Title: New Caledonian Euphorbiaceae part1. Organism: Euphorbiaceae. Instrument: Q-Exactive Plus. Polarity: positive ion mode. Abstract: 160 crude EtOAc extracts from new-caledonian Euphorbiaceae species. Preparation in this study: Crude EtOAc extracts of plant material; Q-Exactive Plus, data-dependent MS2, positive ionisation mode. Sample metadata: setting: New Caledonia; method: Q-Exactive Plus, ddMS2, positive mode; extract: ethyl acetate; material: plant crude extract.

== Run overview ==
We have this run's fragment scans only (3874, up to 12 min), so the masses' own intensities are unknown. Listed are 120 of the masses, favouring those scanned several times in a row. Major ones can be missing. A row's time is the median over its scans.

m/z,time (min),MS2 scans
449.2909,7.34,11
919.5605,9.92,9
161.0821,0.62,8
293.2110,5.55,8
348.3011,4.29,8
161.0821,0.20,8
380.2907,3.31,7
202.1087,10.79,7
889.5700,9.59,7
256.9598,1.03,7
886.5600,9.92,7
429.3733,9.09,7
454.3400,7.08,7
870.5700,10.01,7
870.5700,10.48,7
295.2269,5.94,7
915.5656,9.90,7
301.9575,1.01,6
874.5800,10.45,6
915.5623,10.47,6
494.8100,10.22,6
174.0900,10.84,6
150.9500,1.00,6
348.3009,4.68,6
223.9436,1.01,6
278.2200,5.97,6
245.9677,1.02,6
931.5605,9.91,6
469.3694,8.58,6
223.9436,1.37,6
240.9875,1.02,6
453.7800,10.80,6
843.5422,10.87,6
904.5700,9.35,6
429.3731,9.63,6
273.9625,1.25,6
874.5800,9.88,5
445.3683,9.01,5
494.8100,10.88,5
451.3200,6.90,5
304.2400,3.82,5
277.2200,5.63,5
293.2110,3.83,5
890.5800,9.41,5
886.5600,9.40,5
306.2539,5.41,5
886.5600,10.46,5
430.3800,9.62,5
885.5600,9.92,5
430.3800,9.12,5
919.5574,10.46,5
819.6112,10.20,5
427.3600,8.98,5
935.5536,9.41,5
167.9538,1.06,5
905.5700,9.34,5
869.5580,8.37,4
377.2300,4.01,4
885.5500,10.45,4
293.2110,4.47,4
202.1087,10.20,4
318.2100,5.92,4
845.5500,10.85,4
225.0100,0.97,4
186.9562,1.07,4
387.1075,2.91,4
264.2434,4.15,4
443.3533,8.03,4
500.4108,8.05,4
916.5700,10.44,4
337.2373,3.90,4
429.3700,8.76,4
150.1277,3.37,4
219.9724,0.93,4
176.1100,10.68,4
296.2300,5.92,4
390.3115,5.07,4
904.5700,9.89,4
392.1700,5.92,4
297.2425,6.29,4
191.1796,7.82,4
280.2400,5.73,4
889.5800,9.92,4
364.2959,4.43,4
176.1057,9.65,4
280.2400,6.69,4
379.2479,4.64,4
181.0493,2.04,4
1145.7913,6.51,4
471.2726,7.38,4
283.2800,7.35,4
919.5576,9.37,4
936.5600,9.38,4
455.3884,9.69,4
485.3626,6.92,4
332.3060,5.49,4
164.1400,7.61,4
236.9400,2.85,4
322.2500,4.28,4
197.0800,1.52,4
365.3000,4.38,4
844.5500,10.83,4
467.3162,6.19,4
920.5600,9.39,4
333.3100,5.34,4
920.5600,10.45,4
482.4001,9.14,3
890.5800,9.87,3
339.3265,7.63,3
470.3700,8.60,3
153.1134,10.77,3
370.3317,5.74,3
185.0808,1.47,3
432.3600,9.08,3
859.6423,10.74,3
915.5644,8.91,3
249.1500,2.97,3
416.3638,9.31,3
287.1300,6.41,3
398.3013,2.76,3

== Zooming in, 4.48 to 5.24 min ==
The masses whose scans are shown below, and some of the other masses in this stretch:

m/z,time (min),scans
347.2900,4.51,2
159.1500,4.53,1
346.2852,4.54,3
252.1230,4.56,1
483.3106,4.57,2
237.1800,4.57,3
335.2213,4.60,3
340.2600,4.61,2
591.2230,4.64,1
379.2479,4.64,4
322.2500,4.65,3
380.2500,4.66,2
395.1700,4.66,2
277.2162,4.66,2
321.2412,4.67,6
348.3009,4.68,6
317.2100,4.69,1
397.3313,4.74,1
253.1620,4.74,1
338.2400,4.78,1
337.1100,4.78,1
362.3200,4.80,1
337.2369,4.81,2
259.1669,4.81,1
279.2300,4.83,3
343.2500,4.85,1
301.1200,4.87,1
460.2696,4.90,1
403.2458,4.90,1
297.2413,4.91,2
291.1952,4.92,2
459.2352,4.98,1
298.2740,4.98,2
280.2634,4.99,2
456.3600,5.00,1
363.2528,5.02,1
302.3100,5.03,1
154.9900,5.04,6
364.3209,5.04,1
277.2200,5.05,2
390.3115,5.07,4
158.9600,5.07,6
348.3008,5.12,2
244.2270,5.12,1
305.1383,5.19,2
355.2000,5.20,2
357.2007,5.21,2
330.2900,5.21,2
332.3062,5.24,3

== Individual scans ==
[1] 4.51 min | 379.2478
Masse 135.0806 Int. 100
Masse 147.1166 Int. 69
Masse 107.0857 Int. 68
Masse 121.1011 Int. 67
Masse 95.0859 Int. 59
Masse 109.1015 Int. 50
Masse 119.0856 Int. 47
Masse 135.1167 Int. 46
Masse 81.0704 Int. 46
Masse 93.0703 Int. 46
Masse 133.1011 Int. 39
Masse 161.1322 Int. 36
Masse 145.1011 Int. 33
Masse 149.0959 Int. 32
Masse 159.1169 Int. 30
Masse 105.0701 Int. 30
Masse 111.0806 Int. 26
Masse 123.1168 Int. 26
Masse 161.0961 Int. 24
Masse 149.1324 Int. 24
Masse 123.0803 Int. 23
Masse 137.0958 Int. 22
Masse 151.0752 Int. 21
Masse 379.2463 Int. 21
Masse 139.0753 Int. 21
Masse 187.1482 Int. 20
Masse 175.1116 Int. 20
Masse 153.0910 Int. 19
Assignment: Formula C22H34O5, ion [M+H]+. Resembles 5-[5-(acetyloxymethyl)-1,2,4a-trimethyl-7-oxo-3,4,8,8a-tetrahydro-2H-naphthalen-1-yl]-3-methylpentanoic acid (CC(=O)OCC1=CC(=O)CC2C1(C)CCC(C)C2(C)CCC(C)CC(=O)O) but not peak for peak; possibly an isomer.
Assigned peaks: 379.2463 = C22H35O5+ (precursor); 187.1482 = C14H19+; 175.1116 = C12H15O+; 161.1322 = C12H17+; 161.0961 = C11H13O+; 159.1169 = C12H15+; 149.1324 = C11H17+; 149.0959 = C10H13O+; 147.1166 = C11H15+; 145.1011 = C11H13+; 135.0806 = C9H11O+; 123.1168 = C9H15+; 123.0803 = C8H11O+; 119.0856 = C9H11+; 109.1015 = C8H13+; 107.0857 = C8H11+; 105.0701 = C8H9+; 95.0859 = C7H11+; 93.0703 = C7H9+; 81.0704 = C6H9+

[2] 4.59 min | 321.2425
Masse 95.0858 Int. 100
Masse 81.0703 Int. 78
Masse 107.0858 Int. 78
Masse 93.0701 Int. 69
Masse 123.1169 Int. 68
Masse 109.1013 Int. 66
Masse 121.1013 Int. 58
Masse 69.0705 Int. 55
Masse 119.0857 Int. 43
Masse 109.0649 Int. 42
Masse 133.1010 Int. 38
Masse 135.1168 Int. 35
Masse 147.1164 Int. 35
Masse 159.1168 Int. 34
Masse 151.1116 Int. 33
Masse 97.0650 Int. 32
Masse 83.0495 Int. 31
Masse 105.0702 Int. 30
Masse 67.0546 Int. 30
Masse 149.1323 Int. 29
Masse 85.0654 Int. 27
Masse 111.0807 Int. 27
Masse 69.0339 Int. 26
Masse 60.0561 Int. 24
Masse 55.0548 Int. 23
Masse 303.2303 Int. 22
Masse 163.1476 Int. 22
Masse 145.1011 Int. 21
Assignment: Level 3: C20H32O3 | [M+H]+ | 5-(1,2,4a,5-tetramethyl-7-oxo-3,4,8,8a-tetrahydro-2H-naphthalen-1-yl)-3-methylpentanoic acid or isomer | CC1=CC(=O)CC2C1(C)CCC(C)C2(C)CCC(C)CC(=O)O The spectrum does not separate it from Grindelic acid (CC1=CCC2C(C)(C)CCCC2(C)C12CCC(C)(CC(=O)O)O2).
Assigned peaks: 159.1168 = C12H15+; 151.1116 = C10H15O+; 149.1323 = C11H17+; 147.1164 = C11H15+; 145.1011 = C11H13+; 123.1169 = C9H15+; 119.0857 = C9H11+; 111.0807 = C7H11O+; 109.1013 = C8H13+; 109.0649 = C7H9O+; 107.0858 = C8H11+; 105.0702 = C8H9+; 97.0650 = C6H9O+; 95.0858 = C7H11+; 93.0701 = C7H9+; 85.0654 = C5H9O+; 83.0495 = C5H7O+; 81.0703 = C6H9+; 69.0705 = C5H9+; 69.0339 = C4H5O+; 67.0546 = C5H7+; 55.0548 = C4H7+

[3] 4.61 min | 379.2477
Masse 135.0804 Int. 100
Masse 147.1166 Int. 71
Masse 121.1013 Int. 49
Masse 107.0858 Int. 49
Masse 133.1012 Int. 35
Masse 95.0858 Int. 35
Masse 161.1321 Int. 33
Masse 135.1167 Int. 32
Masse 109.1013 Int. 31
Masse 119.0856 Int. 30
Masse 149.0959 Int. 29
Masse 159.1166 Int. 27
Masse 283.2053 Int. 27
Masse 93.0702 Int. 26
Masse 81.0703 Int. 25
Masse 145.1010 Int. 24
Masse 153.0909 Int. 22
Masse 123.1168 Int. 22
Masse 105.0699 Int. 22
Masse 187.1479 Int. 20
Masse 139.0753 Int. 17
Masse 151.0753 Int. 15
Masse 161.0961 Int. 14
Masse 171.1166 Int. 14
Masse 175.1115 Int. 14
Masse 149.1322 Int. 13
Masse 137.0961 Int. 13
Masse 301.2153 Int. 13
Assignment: Tentative: 5-[5-(acetyloxymethyl)-1,2,4a-trimethyl-7-oxo-3,4,8,8a-tetrahydro-2H-naphthalen-1-yl]-3-methylpentanoic acid (C22H34O5, [M+H]+), CC(=O)OCC1=CC(=O)CC2C1(C)CCC(C)C2(C)CCC(C)CC(=O)O, or a close isomer.
Assigned peaks: 187.1479 = C14H19+; 175.1115 = C12H15O+; 171.1166 = C13H15+; 161.1321 = C12H17+; 161.0961 = C11H13O+; 159.1166 = C12H15+; 149.1322 = C11H17+; 149.0959 = C10H13O+; 147.1166 = C11H15+; 145.1010 = C11H13+; 135.0804 = C9H11O+; 123.1168 = C9H15+; 119.0856 = C9H11+; 109.1013 = C8H13+; 107.0858 = C8H11+; 105.0699 = C8H9+; 95.0858 = C7H11+; 93.0702 = C7H9+; 81.0703 = C6H9+

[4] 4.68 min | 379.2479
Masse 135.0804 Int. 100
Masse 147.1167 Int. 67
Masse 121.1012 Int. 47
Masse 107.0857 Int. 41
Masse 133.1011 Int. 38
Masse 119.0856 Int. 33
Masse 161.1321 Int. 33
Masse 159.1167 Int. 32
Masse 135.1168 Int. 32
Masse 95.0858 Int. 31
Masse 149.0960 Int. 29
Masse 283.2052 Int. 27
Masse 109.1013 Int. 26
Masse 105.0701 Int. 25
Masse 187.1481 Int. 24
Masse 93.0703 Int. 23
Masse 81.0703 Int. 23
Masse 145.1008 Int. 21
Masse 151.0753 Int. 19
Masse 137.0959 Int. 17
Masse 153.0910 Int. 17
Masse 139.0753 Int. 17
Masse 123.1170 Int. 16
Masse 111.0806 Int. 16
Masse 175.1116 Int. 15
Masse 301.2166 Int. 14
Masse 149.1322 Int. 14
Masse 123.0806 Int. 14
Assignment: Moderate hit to 5-[5-(acetyloxymethyl)-1,2,4a-trimethyl-7-oxo-3,4,8,8a-tetrahydro-2H-naphthalen-1-yl]-3-methylpentanoic acid, CC(=O)OCC1=CC(=O)CC2C1(C)CCC(C)C2(C)CCC(C)CC(=O)O; C22H34O5 as [M+H]+. The formula is firmer than the structure.
Assigned peaks: 301.2166 = C20H29O2+ loss of C2H6O3; 187.1481 = C14H19+; 175.1116 = C12H15O+; 161.1321 = C12H17+; 159.1167 = C12H15+; 149.1322 = C11H17+; 149.0960 = C10H13O+; 147.1167 = C11H15+; 145.1008 = C11H13+; 135.0804 = C9H11O+; 123.1170 = C9H15+; 123.0806 = C8H11O+; 119.0856 = C9H11+; 109.1013 = C8H13+; 107.0857 = C8H11+; 105.0701 = C8H9+; 95.0858 = C7H11+; 93.0703 = C7H9+; 81.0703 = C6H9+

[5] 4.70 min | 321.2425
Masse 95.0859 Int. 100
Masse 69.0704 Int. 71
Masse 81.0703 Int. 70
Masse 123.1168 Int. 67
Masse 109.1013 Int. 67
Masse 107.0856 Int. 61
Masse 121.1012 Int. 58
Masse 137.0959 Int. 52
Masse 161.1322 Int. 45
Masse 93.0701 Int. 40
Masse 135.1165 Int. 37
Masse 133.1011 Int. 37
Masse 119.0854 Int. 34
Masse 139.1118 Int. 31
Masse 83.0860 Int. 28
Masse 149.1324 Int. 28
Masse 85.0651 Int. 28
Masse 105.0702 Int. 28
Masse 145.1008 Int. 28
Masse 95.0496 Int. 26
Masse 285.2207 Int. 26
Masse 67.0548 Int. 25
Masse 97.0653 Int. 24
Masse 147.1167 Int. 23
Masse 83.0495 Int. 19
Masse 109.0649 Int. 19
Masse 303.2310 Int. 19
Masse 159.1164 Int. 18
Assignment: [M+H]+ of C20H32O3. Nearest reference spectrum Grindelic acid, CC1=CCC2C(C)(C)CCCC2(C)C12CCC(C)(CC(=O)O)O2; the fit is partial, so an isomer is as likely.
Assigned peaks: 161.1322 = C12H17+; 159.1164 = C12H15+; 149.1324 = C11H17+; 147.1167 = C11H15+; 145.1008 = C11H13+; 137.0959 = C9H13O+; 119.0854 = C9H11+; 109.1013 = C8H13+; 107.0856 = C8H11+; 105.0702 = C8H9+; 97.0653 = C6H9O+; 95.0859 = C7H11+; 95.0496 = C6H7O+; 93.0701 = C7H9+; 85.0651 = C5H9O+; 83.0860 = C6H11+; 81.0703 = C6H9+; 69.0704 = C5H9+; 67.0548 = C5H7+

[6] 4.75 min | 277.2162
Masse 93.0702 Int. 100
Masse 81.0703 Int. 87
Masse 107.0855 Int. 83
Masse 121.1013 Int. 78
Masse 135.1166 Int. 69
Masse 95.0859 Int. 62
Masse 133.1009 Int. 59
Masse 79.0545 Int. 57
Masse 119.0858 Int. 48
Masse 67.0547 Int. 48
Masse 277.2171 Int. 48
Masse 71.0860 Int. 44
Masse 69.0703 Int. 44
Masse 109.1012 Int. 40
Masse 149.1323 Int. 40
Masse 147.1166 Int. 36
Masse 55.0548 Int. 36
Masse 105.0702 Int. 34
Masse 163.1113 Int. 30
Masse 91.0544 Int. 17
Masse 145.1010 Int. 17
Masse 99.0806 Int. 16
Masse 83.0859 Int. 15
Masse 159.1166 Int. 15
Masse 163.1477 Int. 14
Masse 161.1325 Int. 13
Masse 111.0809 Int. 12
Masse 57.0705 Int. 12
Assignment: FA 18:4, C18H28O2, [M+H]+ (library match).
Assigned peaks: 277.2171 = C18H29O2+ (precursor); 163.1477 = C12H19+; 163.1113 = C11H15O+; 161.1325 = C12H17+; 159.1166 = C12H15+; 149.1323 = C11H17+; 147.1166 = C11H15+; 145.1010 = C11H13+; 119.0858 = C9H11+; 111.0809 = C7H11O+; 109.1012 = C8H13+; 107.0855 = C8H11+; 105.0702 = C8H9+; 95.0859 = C7H11+; 93.0702 = C7H9+; 91.0544 = C7H7+; 83.0859 = C6H11+; 81.0703 = C6H9+; 79.0545 = C6H7+; 71.0860 = C5H11+; 69.0703 = C5H9+; 67.0547 = C5H7+; 57.0705 = C4H9+; 55.0548 = C4H7+

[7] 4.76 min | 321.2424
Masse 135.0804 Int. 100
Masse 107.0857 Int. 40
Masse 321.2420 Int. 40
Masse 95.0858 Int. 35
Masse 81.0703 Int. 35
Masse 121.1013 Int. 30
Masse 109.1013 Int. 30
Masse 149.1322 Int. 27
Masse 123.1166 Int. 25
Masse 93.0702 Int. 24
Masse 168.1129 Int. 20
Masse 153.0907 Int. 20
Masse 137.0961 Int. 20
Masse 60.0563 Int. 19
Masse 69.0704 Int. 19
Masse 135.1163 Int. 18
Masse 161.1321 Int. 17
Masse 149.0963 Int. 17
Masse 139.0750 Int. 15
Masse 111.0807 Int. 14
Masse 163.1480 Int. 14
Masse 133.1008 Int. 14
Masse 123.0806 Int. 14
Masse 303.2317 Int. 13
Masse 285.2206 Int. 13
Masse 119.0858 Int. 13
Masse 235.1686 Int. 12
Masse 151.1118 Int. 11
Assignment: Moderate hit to 5-(1,2,4a,5-tetramethyl-7-oxo-3,4,8,8a-tetrahydro-2H-naphthalen-1-yl)-3-methylpentanoic acid, C1(C)(CCC(C)CC(=O)O)C(C)CCC2(C)C(C)=CC(=O)CC21; C20H32O3 as [M+H]+. The formula is firmer than the structure.
Assigned peaks: 321.2420 = C20H33O3+ (precursor); 303.2317 = C20H31O2+ loss of H2O; 285.2206 = C20H29O+ loss of 2 H2O; 163.1480 = C12H19+; 161.1321 = C12H17+; 151.1118 = C10H15O+; 149.1322 = C11H17+; 149.0963 = C10H13O+; 137.0961 = C9H13O+; 135.0804 = C9H11O+; 123.1166 = C9H15+; 123.0806 = C8H11O+; 119.0858 = C9H11+; 109.1013 = C8H13+; 107.0857 = C8H11+; 95.0858 = C7H11+; 93.0702 = C7H9+; 81.0703 = C6H9+; 69.0704 = C5H9+

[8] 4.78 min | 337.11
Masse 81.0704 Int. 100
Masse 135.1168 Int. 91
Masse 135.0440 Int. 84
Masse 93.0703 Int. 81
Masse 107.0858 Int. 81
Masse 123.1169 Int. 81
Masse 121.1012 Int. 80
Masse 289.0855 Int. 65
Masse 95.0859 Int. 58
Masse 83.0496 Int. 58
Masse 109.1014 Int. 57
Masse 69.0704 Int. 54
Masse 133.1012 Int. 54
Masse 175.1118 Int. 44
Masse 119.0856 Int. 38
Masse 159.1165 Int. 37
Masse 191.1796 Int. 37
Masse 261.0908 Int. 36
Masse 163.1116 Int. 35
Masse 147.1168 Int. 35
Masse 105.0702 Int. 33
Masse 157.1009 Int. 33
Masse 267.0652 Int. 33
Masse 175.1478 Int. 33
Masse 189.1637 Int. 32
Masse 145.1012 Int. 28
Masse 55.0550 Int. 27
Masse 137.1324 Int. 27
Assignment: By mass alone: 163.1116 C11H15O+, 159.1165 C12H15+, 157.1009 C12H13+, 147.1168 C11H15+, 145.1012 C11H13+, 137.1324 C10H17+, 123.1169 C9H15+, 119.0856 C9H11+, 109.1014 C8H13+, 107.0858 C8H11+, 105.0702 C8H9+, 95.0859 C7H11+, 93.0703 C7H9+, 83.0496 C5H7O+, 81.0704 C6H9+, 69.0704 C5H9+.

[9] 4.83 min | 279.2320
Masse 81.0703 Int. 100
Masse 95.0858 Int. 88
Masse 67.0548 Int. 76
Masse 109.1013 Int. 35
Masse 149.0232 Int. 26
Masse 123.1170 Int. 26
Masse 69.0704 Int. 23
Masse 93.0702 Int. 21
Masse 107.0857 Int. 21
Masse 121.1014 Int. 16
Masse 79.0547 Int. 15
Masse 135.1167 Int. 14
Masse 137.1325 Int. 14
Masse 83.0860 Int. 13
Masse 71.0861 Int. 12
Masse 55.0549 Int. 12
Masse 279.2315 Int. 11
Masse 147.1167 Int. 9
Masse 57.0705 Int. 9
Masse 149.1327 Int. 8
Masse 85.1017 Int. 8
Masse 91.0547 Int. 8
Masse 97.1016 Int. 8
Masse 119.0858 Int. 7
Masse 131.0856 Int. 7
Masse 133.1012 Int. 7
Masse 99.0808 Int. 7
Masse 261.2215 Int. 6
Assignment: Lipid FA 18:2;O (C18H32O3, [M+H-H2O]+), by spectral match.
Assigned peaks: 279.2315 = C18H31O2+ (precursor); 261.2215 = C18H29O+ loss of H2O; 149.1327 = C11H17+; 147.1167 = C11H15+; 137.1325 = C10H17+; 131.0856 = C10H11+; 123.1170 = C9H15+; 119.0858 = C9H11+; 109.1013 = C8H13+; 107.0857 = C8H11+; 99.0808 = C6H11O+; 97.1016 = C7H13+; 95.0858 = C7H11+; 93.0702 = C7H9+; 91.0547 = C7H7+; 85.1017 = C6H13+; 83.0860 = C6H11+; 81.0703 = C6H9+; 79.0547 = C6H7+; 71.0861 = C5H11+; 69.0704 = C5H9+; 67.0548 = C5H7+; 57.0705 = C4H9+; 55.0549 = C4H7+

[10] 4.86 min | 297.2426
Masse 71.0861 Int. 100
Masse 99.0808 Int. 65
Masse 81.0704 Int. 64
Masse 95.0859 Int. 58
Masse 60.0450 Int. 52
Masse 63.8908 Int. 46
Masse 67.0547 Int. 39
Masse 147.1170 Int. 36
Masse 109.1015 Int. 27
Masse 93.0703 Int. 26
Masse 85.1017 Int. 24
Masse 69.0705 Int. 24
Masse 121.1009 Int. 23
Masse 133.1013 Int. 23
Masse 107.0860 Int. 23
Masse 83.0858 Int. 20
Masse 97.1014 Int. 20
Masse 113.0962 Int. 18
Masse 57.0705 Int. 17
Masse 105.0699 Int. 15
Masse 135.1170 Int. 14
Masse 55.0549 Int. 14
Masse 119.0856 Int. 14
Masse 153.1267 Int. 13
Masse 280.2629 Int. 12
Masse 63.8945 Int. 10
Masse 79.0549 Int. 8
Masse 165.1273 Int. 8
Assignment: FA 18:1;O2, C18H34O4, [M+H-H2O]+ (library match). Only the carbons, unsaturation and extra oxygens of the chain are known.
Assigned peaks: 165.1273 = C11H17O+; 153.1267 = C10H17O+; 147.1170 = C11H15+; 119.0856 = C9H11+; 113.0962 = C7H13O+; 109.1015 = C8H13+; 107.0860 = C8H11+; 105.0699 = C8H9+; 99.0808 = C6H11O+; 97.1014 = C7H13+; 95.0859 = C7H11+; 93.0703 = C7H9+; 85.1017 = C6H13+; 83.0858 = C6H11+; 81.0704 = C6H9+; 79.0549 = C6H7+; 71.0861 = C5H11+; 69.0705 = C5H9+; 67.0547 = C5H7+; 57.0705 = C4H9+; 55.0549 = C4H7+

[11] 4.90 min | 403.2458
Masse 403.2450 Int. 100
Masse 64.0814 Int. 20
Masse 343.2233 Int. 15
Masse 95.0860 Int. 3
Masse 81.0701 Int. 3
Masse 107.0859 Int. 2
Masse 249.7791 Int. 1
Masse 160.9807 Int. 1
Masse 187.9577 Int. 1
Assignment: By mass alone: 107.0859 C8H11+, 95.0860 C7H11+, 81.0701 C6H9+.

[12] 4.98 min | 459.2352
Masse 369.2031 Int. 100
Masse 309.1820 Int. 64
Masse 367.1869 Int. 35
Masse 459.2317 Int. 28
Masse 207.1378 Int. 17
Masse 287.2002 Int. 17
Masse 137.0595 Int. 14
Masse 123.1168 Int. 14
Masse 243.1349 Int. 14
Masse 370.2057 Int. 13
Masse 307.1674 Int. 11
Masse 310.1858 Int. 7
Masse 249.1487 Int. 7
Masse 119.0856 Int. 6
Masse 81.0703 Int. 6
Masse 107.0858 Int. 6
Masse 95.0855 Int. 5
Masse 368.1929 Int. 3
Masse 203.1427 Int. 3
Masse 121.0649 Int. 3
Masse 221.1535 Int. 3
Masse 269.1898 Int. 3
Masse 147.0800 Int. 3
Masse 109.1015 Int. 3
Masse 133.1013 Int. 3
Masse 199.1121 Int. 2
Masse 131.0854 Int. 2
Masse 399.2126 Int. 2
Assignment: By mass alone: 123.1168 C9H15+, 119.0856 C9H11+, 107.0858 C8H11+, 81.0703 C6H9+.

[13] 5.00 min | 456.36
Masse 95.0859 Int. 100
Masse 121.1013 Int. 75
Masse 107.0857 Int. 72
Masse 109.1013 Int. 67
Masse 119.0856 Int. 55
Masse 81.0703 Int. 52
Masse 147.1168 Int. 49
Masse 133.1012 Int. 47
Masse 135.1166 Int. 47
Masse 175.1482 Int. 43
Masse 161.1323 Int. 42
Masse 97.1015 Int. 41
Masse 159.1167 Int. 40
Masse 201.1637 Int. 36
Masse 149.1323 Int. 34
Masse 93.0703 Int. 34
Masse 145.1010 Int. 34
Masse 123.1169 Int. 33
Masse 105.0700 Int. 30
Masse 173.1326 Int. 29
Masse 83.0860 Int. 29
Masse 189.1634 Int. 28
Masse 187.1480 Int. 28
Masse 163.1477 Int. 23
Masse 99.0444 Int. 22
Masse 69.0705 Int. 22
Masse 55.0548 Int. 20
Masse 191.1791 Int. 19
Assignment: By mass alone: 173.1326 C13H17+, 163.1477 C12H19+, 161.1323 C12H17+, 159.1167 C12H15+, 149.1323 C11H17+, 147.1168 C11H15+, 145.1010 C11H13+, 123.1169 C9H15+, 119.0856 C9H11+, 109.1013 C8H13+, 107.0857 C8H11+, 105.0700 C8H9+, 99.0444 C5H7O2+, 97.1015 C7H13+, 95.0859 C7H11+, 93.0703 C7H9+, 83.0860 C6H11+, 81.0703 C6H9+, 69.0705 C5H9+, 55.0548 C4H7+.

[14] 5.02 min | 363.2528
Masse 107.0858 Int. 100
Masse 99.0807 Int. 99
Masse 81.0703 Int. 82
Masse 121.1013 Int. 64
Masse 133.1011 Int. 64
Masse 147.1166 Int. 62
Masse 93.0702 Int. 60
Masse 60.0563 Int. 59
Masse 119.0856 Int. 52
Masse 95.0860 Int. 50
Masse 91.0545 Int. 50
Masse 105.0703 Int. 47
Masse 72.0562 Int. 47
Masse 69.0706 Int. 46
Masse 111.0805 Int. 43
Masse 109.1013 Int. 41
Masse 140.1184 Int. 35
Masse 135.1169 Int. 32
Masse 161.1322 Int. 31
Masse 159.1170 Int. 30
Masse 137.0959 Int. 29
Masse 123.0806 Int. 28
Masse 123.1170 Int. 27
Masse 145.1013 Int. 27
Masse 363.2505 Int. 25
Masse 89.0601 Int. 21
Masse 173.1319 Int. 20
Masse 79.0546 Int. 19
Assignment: By mass alone: 161.1322 C12H17+, 159.1170 C12H15+, 147.1166 C11H15+, 145.1013 C11H13+, 140.1184 C7H14N3+, 137.0959 C9H13O+, 123.1170 C9H15+, 123.0806 C8H11O+, 119.0856 C9H11+, 111.0805 C7H11O+, 109.1013 C8H13+, 107.0858 C8H11+, 105.0703 C8H9+, 99.0807 C6H11O+, 95.0860 C7H11+, 93.0702 C7H9+, 91.0545 C7H7+, 89.0601 C4H9O2+, 81.0703 C6H9+, 79.0546 C6H7+. Commonly read as 91.0545 (benzyl or tropylium), 89.0601 (polyethylene glycol unit), though other structures fit. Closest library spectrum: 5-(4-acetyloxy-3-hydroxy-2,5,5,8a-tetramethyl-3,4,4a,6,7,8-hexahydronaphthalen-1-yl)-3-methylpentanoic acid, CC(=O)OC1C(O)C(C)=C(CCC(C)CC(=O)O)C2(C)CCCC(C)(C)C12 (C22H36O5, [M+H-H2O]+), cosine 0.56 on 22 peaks; too weak to name it.

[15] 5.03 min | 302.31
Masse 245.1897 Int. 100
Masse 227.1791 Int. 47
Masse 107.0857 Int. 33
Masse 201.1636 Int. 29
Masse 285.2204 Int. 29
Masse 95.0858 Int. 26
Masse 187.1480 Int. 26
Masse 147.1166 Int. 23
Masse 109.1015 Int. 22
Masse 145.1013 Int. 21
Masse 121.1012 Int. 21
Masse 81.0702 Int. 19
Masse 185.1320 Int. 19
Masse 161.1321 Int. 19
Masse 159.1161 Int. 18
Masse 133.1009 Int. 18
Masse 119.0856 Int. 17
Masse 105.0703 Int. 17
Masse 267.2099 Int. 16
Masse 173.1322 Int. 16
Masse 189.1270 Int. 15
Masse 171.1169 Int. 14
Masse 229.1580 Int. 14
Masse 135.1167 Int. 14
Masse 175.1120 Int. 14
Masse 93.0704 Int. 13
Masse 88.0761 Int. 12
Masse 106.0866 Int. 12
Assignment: By mass alone: 95.0858 C7H11+, 93.0704 C7H9+, 88.0761 C4H10NO+, 81.0702 C6H9+.

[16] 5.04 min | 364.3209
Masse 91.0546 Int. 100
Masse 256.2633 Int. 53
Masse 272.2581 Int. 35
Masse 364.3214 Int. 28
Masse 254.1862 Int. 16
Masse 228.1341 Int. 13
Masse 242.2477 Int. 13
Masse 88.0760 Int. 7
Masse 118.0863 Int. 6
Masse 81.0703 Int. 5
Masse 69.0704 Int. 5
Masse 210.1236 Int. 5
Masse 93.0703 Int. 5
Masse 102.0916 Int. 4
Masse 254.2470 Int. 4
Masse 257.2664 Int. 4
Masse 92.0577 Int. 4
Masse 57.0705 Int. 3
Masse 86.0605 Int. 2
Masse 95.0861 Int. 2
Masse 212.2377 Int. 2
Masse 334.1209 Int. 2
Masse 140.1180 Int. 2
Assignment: By mass alone: 118.0863 C5H12NO2+, 91.0546 C7H7+, 88.0760 C4H10NO+, 81.0703 C6H9+, 69.0704 C5H9+. Commonly read as 91.0546 (benzyl or tropylium), though other structures fit.

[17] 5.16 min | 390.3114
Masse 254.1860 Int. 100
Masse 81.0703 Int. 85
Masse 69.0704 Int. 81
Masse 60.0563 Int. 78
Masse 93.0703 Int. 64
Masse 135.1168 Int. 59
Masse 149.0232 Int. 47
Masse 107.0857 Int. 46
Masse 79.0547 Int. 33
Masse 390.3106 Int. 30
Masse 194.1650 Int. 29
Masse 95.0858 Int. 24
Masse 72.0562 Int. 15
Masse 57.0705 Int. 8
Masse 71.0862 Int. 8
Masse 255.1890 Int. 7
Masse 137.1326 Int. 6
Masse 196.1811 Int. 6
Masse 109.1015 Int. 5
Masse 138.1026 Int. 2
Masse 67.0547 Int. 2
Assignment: By mass alone: 137.1326 C10H17+, 107.0857 C8H11+, 95.0858 C7H11+, 93.0703 C7H9+, 81.0703 C6H9+, 79.0547 C6H7+, 71.0862 C5H11+, 69.0704 C5H9+.

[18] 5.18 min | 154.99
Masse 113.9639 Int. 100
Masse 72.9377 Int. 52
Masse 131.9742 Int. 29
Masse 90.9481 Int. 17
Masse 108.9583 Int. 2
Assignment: Likely inorganic or metal-containing ion. Estimated probability 0.80.

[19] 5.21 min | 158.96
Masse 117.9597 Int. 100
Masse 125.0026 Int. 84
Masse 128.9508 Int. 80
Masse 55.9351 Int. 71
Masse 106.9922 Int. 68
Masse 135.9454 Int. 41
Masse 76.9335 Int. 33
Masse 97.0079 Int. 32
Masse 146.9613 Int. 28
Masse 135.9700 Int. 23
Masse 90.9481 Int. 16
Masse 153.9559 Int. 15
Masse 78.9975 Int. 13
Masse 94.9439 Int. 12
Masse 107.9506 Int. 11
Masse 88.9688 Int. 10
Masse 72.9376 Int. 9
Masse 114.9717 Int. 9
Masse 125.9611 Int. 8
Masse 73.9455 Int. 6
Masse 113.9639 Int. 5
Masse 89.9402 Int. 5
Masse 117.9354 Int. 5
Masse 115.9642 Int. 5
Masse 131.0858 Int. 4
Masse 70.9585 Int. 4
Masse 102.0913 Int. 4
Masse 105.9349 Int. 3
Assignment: Probably not a sample metabolite as such: calcium adduct ion, CaC4H2NO2Na+. Estimated probability 0.69.

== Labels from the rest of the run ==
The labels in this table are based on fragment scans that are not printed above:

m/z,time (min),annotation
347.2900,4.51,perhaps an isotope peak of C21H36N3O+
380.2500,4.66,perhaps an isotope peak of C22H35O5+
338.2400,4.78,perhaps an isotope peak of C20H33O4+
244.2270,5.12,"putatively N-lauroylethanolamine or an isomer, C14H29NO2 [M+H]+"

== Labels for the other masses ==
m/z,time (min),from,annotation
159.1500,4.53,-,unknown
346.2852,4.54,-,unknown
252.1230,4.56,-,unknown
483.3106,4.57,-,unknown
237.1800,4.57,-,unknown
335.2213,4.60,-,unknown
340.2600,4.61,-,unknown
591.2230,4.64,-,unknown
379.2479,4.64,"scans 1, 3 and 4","tentatively 5-[5-(acetyloxymethyl)-1,2,4a-trimethyl-7-oxo-3,4,8,8a-tetrahydro-2H-naphthalen-1-yl]-3-methylpentanoic acid or an isomer, C22H34O5 [M+H]+"
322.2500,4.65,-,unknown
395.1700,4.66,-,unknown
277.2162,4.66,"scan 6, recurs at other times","putatively FA 18:4, C18H28O2 [M+H]+ (perhaps background, or a peak's tail)"
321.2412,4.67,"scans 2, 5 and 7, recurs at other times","tentatively 5-(1,2,4a,5-tetramethyl-7-oxo-3,4,8,8a-tetrahydro-2H-naphthalen-1-yl)-3-methylpentanoic acid or an isomer, C20H32O3 [M+H]+ (perhaps background, or a peak's tail)"
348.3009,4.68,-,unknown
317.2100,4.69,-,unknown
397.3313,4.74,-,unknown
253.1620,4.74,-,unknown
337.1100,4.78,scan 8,unknown
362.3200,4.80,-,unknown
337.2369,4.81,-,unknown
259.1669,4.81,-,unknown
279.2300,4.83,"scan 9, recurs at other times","putatively FA 18:2;O, C18H32O3 [M+H-H2O]+ (perhaps background, or a peak's tail)"
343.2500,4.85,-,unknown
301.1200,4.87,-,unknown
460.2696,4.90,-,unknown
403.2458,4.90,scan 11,unknown
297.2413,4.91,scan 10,"putatively FA 18:1;O2, C18H34O4 [M+H-H2O]+"
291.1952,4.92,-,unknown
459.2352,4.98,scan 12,unknown
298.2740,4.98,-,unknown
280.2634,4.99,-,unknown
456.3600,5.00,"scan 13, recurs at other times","unknown (perhaps background, or a peak's tail)"
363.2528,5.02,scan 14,unknown
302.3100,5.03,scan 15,unknown
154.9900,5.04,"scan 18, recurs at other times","probably an inorganic or metal-containing ion (perhaps background, or a peak's tail)"
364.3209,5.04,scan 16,unknown
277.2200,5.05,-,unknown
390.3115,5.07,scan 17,unknown
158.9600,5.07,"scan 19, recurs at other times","probably a calcium adduct ion (perhaps background, or a peak's tail)"
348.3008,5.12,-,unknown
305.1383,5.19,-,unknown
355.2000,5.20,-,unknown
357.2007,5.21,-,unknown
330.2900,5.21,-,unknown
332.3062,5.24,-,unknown